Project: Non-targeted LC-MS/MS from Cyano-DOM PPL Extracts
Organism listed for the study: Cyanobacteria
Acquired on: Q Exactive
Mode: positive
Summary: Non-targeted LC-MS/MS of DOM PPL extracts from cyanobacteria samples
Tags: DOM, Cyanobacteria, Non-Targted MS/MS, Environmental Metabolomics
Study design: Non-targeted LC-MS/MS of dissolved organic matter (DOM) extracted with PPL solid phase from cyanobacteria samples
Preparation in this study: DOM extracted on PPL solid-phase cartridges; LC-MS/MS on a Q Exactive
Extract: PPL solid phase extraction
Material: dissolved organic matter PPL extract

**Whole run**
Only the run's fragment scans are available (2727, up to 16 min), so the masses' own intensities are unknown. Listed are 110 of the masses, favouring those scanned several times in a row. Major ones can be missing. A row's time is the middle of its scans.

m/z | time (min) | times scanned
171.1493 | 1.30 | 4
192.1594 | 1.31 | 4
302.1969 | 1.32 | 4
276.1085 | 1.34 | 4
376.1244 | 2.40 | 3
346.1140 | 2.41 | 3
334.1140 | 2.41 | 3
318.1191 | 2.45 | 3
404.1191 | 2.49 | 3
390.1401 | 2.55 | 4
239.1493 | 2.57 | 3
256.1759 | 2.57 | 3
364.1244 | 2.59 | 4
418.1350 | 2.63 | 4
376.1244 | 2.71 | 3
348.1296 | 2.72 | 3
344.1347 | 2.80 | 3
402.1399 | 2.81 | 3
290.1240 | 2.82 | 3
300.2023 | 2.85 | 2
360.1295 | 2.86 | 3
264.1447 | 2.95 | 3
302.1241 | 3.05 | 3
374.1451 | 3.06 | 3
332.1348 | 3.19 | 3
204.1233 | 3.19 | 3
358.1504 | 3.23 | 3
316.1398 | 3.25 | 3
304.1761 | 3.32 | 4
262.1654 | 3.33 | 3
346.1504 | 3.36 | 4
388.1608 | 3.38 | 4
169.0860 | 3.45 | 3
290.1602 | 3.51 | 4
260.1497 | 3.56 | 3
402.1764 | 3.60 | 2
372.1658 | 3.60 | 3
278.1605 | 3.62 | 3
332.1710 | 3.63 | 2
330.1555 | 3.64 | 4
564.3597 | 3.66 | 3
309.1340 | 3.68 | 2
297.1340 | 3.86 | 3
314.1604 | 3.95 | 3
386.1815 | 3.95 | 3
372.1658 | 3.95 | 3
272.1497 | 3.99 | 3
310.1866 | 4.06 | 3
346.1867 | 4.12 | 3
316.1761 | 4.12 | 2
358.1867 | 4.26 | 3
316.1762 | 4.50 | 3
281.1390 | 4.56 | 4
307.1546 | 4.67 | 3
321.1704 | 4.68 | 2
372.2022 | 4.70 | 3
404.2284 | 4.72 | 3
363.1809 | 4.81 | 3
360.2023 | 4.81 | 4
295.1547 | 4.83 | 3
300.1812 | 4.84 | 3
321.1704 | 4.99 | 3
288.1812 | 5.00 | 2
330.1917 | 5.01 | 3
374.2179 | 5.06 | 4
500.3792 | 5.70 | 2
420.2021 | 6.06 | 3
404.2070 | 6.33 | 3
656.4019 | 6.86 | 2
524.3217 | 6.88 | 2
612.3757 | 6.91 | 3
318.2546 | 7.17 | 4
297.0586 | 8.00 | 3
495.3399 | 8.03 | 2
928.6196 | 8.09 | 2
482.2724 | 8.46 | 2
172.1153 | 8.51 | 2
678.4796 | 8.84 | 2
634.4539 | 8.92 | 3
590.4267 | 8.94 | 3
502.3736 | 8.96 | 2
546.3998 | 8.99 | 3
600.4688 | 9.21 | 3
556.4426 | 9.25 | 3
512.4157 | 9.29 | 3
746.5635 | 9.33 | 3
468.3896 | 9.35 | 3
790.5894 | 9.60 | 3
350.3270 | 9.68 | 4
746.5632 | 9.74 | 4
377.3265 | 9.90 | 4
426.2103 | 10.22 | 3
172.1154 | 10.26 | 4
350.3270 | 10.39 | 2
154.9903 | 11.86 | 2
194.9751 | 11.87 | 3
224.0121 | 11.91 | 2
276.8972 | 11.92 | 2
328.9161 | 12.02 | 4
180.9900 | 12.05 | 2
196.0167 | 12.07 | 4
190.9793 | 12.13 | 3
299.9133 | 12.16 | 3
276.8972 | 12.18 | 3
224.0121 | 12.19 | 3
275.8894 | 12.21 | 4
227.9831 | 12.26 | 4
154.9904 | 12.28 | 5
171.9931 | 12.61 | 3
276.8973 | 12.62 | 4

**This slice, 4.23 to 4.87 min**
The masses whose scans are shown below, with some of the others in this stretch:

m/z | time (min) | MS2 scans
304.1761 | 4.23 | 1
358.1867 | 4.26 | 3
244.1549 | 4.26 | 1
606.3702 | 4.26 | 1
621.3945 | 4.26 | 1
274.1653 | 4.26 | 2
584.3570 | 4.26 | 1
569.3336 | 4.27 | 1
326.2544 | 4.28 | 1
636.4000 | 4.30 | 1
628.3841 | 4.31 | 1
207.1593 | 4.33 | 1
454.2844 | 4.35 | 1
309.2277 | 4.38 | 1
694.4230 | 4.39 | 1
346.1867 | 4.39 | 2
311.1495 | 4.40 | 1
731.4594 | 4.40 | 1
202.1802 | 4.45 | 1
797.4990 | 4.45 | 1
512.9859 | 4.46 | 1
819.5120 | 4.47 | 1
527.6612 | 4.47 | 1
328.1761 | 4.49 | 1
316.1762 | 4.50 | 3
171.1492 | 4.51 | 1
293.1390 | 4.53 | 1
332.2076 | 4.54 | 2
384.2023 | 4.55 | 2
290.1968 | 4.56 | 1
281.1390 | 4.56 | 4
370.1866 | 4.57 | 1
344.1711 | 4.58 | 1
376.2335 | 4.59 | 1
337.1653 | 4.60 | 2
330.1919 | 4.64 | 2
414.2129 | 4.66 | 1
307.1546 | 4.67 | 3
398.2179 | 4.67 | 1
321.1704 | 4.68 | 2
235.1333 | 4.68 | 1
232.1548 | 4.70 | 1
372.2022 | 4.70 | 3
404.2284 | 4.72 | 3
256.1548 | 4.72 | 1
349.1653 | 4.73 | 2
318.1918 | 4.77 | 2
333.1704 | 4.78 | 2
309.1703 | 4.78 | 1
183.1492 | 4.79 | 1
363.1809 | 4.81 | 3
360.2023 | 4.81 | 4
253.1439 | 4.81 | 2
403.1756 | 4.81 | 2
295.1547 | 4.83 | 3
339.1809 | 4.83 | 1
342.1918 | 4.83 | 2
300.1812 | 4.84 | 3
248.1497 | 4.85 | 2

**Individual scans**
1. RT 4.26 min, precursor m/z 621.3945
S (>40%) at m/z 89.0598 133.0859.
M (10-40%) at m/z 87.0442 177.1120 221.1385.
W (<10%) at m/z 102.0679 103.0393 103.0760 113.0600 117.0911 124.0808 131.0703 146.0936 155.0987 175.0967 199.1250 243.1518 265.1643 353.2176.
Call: Low-mass fragments fit 103.0393 C4H7O3+, 89.0598 C4H9O2+, 87.0442 C4H7O2+.

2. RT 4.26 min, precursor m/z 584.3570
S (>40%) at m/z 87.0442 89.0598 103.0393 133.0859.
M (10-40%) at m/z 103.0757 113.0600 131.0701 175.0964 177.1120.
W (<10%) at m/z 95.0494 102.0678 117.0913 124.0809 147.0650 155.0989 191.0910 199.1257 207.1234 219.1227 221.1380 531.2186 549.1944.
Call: Tentative formulas, best first: C27H55NO10P+ 0.14. Low-mass fragments fit 103.0393 C4H7O3+, 89.0598 C4H9O2+, 87.0442 C4H7O2+.

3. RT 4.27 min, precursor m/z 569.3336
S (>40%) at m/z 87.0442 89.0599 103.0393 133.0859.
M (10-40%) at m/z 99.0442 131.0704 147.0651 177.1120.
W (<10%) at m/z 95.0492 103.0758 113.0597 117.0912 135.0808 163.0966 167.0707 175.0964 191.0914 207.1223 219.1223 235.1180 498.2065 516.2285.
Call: Tentative formulas, best first: C30H49O10+ 0.17. Low-mass fragments fit 103.0393 C4H7O3+, 89.0599 C4H9O2+, 87.0442 C4H7O2+.

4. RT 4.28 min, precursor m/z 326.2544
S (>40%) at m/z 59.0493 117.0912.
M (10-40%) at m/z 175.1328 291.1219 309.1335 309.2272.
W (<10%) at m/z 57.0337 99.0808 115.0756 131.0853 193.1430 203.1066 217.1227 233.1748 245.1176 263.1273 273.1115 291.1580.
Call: [M+NH4]+ of C15H32O6; probably PPG (5), CC(O)COC(C)COC(C)COC(C)COC(C)CO or a near isomer. Confidence 0.88. Likely class: Organooxygen compounds.
Annotated peaks: 309.2272 = C15H33O6+ | 175.1328 = C9H19O3+ | 117.0912 = C6H13O2+ | 115.0756 = C6H11O2+ | 59.0493 = C3H7O+ | 57.0337 = C3H5O+
Ranked candidates for C15H32O6 [M+NH4]+: PPG (5), CC(O)COC(C)COC(C)COC(C)COC(C)CO: 0.42 | OCCCOCCCOCCCOCCCOCCCO: 0.07 | CC(O)COC(C)COCC(C)OCC(C)OCC(C)O: 0.05 | CC(O)COCC(C)OC(C)COCC(C)OC(C)CO: 0.04 | not listed: 0.42

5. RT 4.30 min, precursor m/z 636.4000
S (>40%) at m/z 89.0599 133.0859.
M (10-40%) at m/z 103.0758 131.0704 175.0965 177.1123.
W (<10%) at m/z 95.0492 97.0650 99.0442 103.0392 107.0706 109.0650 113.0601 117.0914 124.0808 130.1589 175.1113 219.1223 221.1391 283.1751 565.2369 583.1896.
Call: Tentative formulas, best first: C35H59NO7P+ 0.10. Low-mass fragments fit 103.0392 C4H7O3+, 89.0599 C4H9O2+.

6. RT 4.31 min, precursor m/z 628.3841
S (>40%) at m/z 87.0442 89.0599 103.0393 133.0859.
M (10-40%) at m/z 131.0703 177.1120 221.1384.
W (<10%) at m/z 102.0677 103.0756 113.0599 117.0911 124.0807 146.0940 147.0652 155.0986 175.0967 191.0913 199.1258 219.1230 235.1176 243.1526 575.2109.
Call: Tentative formulas, best first: C29H59NO11P+ 0.09. Low-mass fragments fit 103.0393 C4H7O3+, 89.0599 C4H9O2+, 87.0442 C4H7O2+.

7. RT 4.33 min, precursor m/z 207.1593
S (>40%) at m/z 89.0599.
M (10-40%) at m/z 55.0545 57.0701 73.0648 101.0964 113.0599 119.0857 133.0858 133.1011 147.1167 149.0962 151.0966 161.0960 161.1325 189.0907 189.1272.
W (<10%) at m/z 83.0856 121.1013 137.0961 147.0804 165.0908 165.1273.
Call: [M+H]+ of C10H22O4; probably Triethylene glycol monobutyl ether, CCCCOCCOCCOCCO or a near isomer. Confidence 0.73. Likely class: Organooxygen compounds.
Annotated peaks: 151.0966 = C6H15O4+ | 137.0961 = C9H13O+ | 133.0858 = C6H13O3+ | 121.1013 = C9H13+ | 119.0857 = C9H11+ | 113.0599 = C6H9O2+ | 101.0964 = C6H13O+ | 89.0599 = C4H9O2+ | 83.0856 = C6H11+ | 73.0648 = C4H9O+ | 57.0701 = C4H9+ | 55.0545 = C4H7+
Ranked candidates for C10H22O4 [M+H]+: Triethylene glycol monobutyl ether, CCCCOCCOCCOCCO: 0.36 | not listed: 0.64

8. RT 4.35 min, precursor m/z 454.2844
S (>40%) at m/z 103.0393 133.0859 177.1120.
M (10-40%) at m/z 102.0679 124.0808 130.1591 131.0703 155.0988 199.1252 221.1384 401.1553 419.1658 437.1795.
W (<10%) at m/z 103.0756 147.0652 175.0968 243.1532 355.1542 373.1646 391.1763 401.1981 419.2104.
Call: Best ion formula, uncertain: C24H40NO7+. This spectrum alone may not be enough to confirm it. Confidence 0.53.
Annotated peaks: 175.0968 = C8H15O4+ | 147.0652 = C6H11O4+ | 131.0703 = C6H11O3+ | 103.0756 = C5H11O2+ | 103.0393 = C4H7O3+

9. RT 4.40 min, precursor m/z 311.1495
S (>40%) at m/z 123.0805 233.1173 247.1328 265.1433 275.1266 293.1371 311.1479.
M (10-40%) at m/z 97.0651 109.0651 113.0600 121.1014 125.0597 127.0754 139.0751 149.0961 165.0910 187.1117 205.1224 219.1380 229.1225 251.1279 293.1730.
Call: The ion is C16H23O6+. Confidence 1.00.
Annotated peaks: 311.1479 = C16H23O6+ (precursor) | 293.1371 = C16H21O5+ | 275.1266 = C16H19O4+ | 265.1433 = C15H21O4+ | 251.1279 = C14H19O4+ | 247.1328 = C15H19O3+ | 233.1173 = C14H17O3+ | 229.1225 = C15H17O2+ | 219.1380 = C14H19O2+ | 205.1224 = C13H17O2+ | 187.1117 = C13H15O+ | 165.0910 = C10H13O2+ | 149.0961 = C10H13O+ | 139.0751 = C8H11O2+ | 127.0754 = C7H11O2+ | 125.0597 = C7H9O2+ | 123.0805 = C8H11O+ | 121.1014 = C9H13+ | 113.0600 = C6H9O2+ | 109.0651 = C7H9O+ | 97.0651 = C6H9O+

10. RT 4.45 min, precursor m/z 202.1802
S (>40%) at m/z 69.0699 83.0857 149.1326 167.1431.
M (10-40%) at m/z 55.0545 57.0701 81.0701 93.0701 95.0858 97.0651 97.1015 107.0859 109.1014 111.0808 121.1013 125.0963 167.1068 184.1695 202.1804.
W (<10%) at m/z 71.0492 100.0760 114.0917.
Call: The ion is C11H24NO2+. Confidence 1.00.
Annotated peaks: 202.1804 = C11H24NO2+ (precursor) | 184.1695 = C11H22NO+ | 167.1431 = C11H19O+ | 149.1326 = C11H17+ | 125.0963 = C8H13O+ | 121.1013 = C9H13+ | 114.0917 = C6H12NO+ | 111.0808 = C7H11O+ | 109.1014 = C8H13+ | 107.0859 = C8H11+ | 100.0760 = C5H10NO+ | 97.1015 = C7H13+ | 97.0651 = C6H9O+ | 95.0858 = C7H11+ | 93.0701 = C7H9+ | 83.0857 = C6H11+ | 81.0701 = C6H9+ | 71.0492 = C4H7O+ | 69.0699 = C5H9+ | 57.0701 = C4H9+ | 55.0545 = C4H7+

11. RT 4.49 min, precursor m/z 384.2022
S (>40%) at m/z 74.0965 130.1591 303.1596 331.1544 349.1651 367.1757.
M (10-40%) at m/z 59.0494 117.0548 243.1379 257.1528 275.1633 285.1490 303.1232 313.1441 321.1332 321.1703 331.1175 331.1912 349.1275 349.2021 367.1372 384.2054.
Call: The ion is C19H30NO7+. Confidence 0.99.
Annotated peaks: 384.2054 = C19H30NO7+ (precursor) | 367.1757 = C19H27O7+ | 349.1651 = C19H25O6+ | 331.1544 = C19H23O5+ | 321.1703 = C18H25O5+ | 321.1332 = C17H21O6+ | 313.1441 = C19H21O4+ | 303.1596 = C18H23O4+ | 303.1232 = C17H19O5+ | 285.1490 = C18H21O3+ | 275.1633 = C17H23O3+ | 257.1528 = C17H21O2+ | 243.1379 = C16H19O2+ | 117.0548 = C5H9O3+ | 59.0494 = C3H7O+

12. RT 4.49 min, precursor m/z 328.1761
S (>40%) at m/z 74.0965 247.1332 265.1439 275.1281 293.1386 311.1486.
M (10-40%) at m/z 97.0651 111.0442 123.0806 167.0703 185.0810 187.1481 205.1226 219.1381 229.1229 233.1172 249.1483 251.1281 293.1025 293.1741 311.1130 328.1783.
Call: The ion is C16H26NO6+. Confidence 1.00.
Annotated peaks: 328.1783 = C16H26NO6+ (precursor) | 311.1486 = C16H23O6+ | 293.1386 = C16H21O5+ | 275.1281 = C16H19O4+ | 265.1439 = C15H21O4+ | 251.1281 = C14H19O4+ | 249.1483 = C15H21O3+ | 247.1332 = C15H19O3+ | 233.1172 = C14H17O3+ | 229.1229 = C15H17O2+ | 219.1381 = C14H19O2+ | 205.1226 = C13H17O2+ | 187.1481 = C14H19+ | 185.0810 = C9H13O4+ | 167.0703 = C9H11O3+ | 123.0806 = C8H11O+ | 111.0442 = C6H7O2+ | 97.0651 = C6H9O+

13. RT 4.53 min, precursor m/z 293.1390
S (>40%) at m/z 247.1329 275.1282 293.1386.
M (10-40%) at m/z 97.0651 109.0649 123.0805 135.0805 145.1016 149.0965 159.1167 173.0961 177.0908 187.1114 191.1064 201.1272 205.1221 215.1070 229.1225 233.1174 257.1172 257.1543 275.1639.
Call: The ion is C16H21O5+. Confidence 1.00.
Annotated peaks: 293.1386 = C16H21O5+ (precursor) | 275.1282 = C16H19O4+ | 257.1172 = C16H17O3+ | 247.1329 = C15H19O3+ | 233.1174 = C14H17O3+ | 229.1225 = C15H17O2+ | 215.1070 = C14H15O2+ | 205.1221 = C13H17O2+ | 201.1272 = C14H17O+ | 191.1064 = C12H15O2+ | 187.1114 = C13H15O+ | 177.0908 = C11H13O2+ | 173.0961 = C12H13O+ | 159.1167 = C12H15+ | 149.0965 = C10H13O+ | 145.1016 = C11H13+ | 135.0805 = C9H11O+ | 123.0805 = C8H11O+ | 109.0649 = C7H9O+ | 97.0651 = C6H9O+

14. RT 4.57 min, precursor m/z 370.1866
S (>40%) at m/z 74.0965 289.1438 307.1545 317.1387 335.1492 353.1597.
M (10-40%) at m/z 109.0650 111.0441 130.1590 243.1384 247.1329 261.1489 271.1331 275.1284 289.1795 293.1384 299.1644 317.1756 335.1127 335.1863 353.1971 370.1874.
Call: The ion is C18H28NO7+. Confidence 0.99.
Annotated peaks: 370.1874 = C18H28NO7+ (precursor) | 353.1597 = C18H25O7+ | 335.1492 = C18H23O6+ | 317.1387 = C18H21O5+ | 307.1545 = C17H23O5+ | 293.1384 = C16H21O5+ | 289.1438 = C17H21O4+ | 275.1284 = C16H19O4+ | 271.1331 = C17H19O3+ | 261.1489 = C16H21O3+ | 247.1329 = C15H19O3+ | 243.1384 = C16H19O2+ | 111.0441 = C6H7O2+ | 109.0650 = C7H9O+

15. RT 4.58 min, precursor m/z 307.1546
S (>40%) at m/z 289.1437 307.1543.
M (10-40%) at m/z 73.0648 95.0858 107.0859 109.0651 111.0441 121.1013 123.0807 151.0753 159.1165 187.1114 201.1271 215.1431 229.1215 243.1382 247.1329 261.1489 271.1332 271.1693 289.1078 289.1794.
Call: The ion is C17H23O5+. Confidence 1.00.
Annotated peaks: 307.1543 = C17H23O5+ (precursor) | 289.1437 = C17H21O4+ | 271.1332 = C17H19O3+ | 261.1489 = C16H21O3+ | 247.1329 = C15H19O3+ | 243.1382 = C16H19O2+ | 229.1215 = C15H17O2+ | 215.1431 = C15H19O+ | 201.1271 = C14H17O+ | 187.1114 = C13H15O+ | 159.1165 = C12H15+ | 151.0753 = C9H11O2+ | 123.0807 = C8H11O+ | 121.1013 = C9H13+ | 111.0441 = C6H7O2+ | 109.0651 = C7H9O+ | 107.0859 = C8H11+ | 95.0858 = C7H11+ | 73.0648 = C4H9O+

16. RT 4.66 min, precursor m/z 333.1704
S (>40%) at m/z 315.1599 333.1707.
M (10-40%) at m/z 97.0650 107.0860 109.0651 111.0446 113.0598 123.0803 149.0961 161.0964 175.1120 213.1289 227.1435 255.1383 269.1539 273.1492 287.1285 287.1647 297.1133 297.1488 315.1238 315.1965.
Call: The ion is C19H25O5+. This scan alone may not settle the call. Confidence 0.96.
Annotated peaks: 333.1707 = C19H25O5+ (precursor) | 315.1599 = C19H23O4+ | 297.1488 = C19H21O3+ | 287.1647 = C18H23O3+ | 287.1285 = C17H19O4+ | 273.1492 = C17H21O3+ | 269.1539 = C18H21O2+ | 255.1383 = C17H19O2+ | 227.1435 = C16H19O+ | 213.1289 = C15H17O+ | 175.1120 = C12H15O+ | 161.0964 = C11H13O+ | 149.0961 = C10H13O+ | 123.0803 = C8H11O+ | 113.0598 = C6H9O2+ | 111.0446 = C6H7O2+ | 109.0651 = C7H9O+ | 107.0860 = C8H11+ | 97.0650 = C6H9O+

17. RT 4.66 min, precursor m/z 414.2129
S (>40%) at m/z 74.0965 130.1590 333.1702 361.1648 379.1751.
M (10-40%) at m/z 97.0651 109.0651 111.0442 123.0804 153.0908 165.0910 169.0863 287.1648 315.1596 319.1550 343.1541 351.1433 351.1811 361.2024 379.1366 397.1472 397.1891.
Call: The ion is C20H32NO8+. Confidence 0.98.
Annotated peaks: 397.1891 = C20H29O8+ | 379.1751 = C20H27O7+ | 361.1648 = C20H25O6+ | 351.1811 = C19H27O6+ | 351.1433 = C18H23O7+ | 343.1541 = C20H23O5+ | 333.1702 = C19H25O5+ | 319.1550 = C18H23O5+ | 315.1596 = C19H23O4+ | 287.1648 = C18H23O3+ | 169.0863 = C9H13O3+ | 165.0910 = C10H13O2+ | 153.0908 = C9H13O2+ | 123.0804 = C8H11O+ | 111.0442 = C6H7O2+ | 109.0651 = C7H9O+ | 97.0651 = C6H9O+

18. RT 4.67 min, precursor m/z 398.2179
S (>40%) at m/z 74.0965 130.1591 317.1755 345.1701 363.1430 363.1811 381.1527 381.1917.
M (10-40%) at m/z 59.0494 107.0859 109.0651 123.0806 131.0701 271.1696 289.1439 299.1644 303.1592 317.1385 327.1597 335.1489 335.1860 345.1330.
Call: The ion is C20H32NO7+. Confidence 0.98.
Annotated peaks: 381.1917 = C20H29O7+ | 363.1811 = C20H27O6+ | 345.1701 = C20H25O5+ | 335.1860 = C19H27O5+ | 335.1489 = C18H23O6+ | 327.1597 = C20H23O4+ | 317.1755 = C19H25O4+ | 317.1385 = C18H21O5+ | 303.1592 = C18H23O4+ | 299.1644 = C19H23O3+ | 289.1439 = C17H21O4+ | 271.1696 = C18H23O2+ | 131.0701 = C6H11O3+ | 123.0806 = C8H11O+ | 109.0651 = C7H9O+ | 107.0859 = C8H11+ | 59.0494 = C3H7O+

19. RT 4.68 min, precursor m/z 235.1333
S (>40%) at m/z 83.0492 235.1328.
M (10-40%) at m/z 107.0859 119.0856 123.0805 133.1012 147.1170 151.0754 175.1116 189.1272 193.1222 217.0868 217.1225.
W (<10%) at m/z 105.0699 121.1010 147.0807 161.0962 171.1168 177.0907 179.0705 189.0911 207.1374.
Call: The ion is C14H19O3+. Confidence 1.00.
Annotated peaks: 235.1328 = C14H19O3+ (precursor) | 217.1225 = C14H17O2+ | 207.1374 = C13H19O2+ | 193.1222 = C12H17O2+ | 189.1272 = C13H17O+ | 189.0911 = C12H13O2+ | 179.0705 = C10H11O3+ | 177.0907 = C11H13O2+ | 175.1116 = C12H15O+ | 171.1168 = C13H15+ | 161.0962 = C11H13O+ | 151.0754 = C9H11O2+ | 147.1170 = C11H15+ | 147.0807 = C10H11O+ | 133.1012 = C10H13+ | 123.0805 = C8H11O+ | 121.1010 = C9H13+ | 119.0856 = C9H11+ | 107.0859 = C8H11+ | 105.0699 = C8H9+ | 83.0492 = C5H7O+

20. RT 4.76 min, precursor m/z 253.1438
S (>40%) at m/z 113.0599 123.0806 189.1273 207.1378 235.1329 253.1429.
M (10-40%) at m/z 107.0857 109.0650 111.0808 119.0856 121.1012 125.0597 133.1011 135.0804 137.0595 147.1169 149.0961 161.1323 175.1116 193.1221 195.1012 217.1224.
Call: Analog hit: artemisinin | CC1CCC2C(C)C(=O)OC3OC4(C)CCC1C32OO4 | [M+H-H2O]+ | delta -12.0000 | -C. (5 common, 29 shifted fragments) That gives C14H21O4+. Treat the relationship as a lead only.
Annotated peaks: 253.1429 = C14H21O4+ (precursor) | 235.1329 = C14H19O3+ | 217.1224 = C14H17O2+ | 207.1378 = C13H19O2+ | 195.1012 = C11H15O3+ | 193.1221 = C12H17O2+ | 189.1273 = C13H17O+ | 175.1116 = C12H15O+ | 161.1323 = C12H17+ | 149.0961 = C10H13O+ | 147.1169 = C11H15+ | 135.0804 = C9H11O+ | 133.1011 = C10H13+ | 125.0597 = C7H9O2+ | 123.0806 = C8H11O+ | 121.1012 = C9H13+ | 119.0856 = C9H11+ | 113.0599 = C6H9O2+ | 111.0808 = C7H11O+ | 109.0650 = C7H9O+ | 107.0857 = C8H11+

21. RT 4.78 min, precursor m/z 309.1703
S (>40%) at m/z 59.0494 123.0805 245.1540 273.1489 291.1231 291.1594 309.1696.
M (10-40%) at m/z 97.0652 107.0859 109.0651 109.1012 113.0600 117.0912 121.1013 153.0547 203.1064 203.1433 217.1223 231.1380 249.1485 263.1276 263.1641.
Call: The ion is C17H25O5+. Confidence 0.98.
Annotated peaks: 309.1696 = C17H25O5+ (precursor) | 291.1594 = C17H23O4+ | 273.1489 = C17H21O3+ | 263.1641 = C16H23O3+ | 263.1276 = C15H19O4+ | 249.1485 = C15H21O3+ | 245.1540 = C16H21O2+ | 231.1380 = C15H19O2+ | 217.1223 = C14H17O2+ | 203.1433 = C14H19O+ | 203.1064 = C13H15O2+ | 153.0547 = C8H9O3+ | 123.0805 = C8H11O+ | 121.1013 = C9H13+ | 117.0912 = C6H13O2+ | 113.0600 = C6H9O2+ | 109.1012 = C8H13+ | 109.0651 = C7H9O+ | 107.0859 = C8H11+ | 97.0652 = C6H9O+ | 59.0494 = C3H7O+

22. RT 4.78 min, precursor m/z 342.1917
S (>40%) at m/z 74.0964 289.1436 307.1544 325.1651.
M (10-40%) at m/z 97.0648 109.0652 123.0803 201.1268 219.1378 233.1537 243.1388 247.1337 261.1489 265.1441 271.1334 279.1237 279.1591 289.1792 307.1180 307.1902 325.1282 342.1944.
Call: The ion is C17H28NO6+. Confidence 1.00.
Annotated peaks: 342.1944 = C17H28NO6+ (precursor) | 325.1651 = C17H25O6+ | 307.1544 = C17H23O5+ | 289.1436 = C17H21O4+ | 279.1591 = C16H23O4+ | 279.1237 = C15H19O5+ | 271.1334 = C17H19O3+ | 265.1441 = C15H21O4+ | 261.1489 = C16H21O3+ | 247.1337 = C15H19O3+ | 243.1388 = C16H19O2+ | 233.1537 = C15H21O2+ | 219.1378 = C14H19O2+ | 201.1268 = C14H17O+ | 123.0803 = C8H11O+ | 109.0652 = C7H9O+ | 97.0648 = C6H9O+

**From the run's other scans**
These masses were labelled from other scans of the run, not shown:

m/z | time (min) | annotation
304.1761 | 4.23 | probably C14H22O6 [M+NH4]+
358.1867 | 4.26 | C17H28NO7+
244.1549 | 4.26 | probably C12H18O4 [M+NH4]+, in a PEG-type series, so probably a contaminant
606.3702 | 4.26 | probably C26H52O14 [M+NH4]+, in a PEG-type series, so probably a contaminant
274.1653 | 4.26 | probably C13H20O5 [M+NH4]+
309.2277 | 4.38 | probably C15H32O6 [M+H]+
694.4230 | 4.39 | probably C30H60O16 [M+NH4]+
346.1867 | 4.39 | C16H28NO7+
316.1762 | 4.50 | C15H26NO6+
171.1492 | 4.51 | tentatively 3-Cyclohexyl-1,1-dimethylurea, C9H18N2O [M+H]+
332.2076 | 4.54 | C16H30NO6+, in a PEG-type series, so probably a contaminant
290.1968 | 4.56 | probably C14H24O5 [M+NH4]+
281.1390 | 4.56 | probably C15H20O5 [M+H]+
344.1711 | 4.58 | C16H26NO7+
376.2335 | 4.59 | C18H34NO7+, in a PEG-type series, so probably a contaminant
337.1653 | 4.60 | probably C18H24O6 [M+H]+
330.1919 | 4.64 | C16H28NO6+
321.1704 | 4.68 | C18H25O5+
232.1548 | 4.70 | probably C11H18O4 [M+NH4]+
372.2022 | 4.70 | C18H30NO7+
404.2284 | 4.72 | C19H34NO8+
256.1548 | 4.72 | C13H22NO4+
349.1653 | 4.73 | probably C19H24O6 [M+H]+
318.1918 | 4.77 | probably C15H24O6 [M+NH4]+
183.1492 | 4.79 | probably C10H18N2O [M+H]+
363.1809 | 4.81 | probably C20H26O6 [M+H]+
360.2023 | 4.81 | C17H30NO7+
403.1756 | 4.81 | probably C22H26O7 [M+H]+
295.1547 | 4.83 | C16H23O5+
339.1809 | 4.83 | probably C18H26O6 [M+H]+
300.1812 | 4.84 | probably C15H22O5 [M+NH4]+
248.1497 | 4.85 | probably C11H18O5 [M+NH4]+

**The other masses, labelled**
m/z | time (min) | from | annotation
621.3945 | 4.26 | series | likely an ethoxylated polymer, in a series with steps of C2H4O
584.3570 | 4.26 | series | likely an ethoxylated polymer, in a series with steps of C2H4O
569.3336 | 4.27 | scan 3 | unassigned
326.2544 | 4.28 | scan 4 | likely PPG (5) or an isomer, C15H32O6 [M+NH4]+, usually a lab contaminant
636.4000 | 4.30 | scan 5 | unassigned
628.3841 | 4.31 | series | likely an ethoxylated polymer, in a series with steps of C2H4O
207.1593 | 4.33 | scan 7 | likely Triethylene glycol monobutyl ether or an isomer, C10H22O4 [M+H]+, usually a lab contaminant
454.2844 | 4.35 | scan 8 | tentatively C24H40NO7+
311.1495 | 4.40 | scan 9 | C16H23O6+
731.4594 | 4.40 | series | likely an ethoxylated polymer, in a series with steps of C2H4O
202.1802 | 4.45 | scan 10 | C11H24NO2+
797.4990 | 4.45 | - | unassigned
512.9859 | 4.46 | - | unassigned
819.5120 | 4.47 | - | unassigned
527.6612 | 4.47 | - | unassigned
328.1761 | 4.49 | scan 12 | C16H26NO6+
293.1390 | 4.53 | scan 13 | C16H21O5+
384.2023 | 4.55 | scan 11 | C19H30NO7+
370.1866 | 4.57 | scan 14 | C18H28NO7+
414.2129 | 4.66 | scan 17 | C20H32NO8+
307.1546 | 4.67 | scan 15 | C17H23O5+
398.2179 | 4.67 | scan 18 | C20H32NO7+
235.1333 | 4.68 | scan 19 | C14H19O3+
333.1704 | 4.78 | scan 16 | probably C19H25O5+
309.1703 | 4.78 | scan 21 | C17H25O5+
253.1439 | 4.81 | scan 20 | C14H21O4+
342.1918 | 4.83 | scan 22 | C17H28NO6+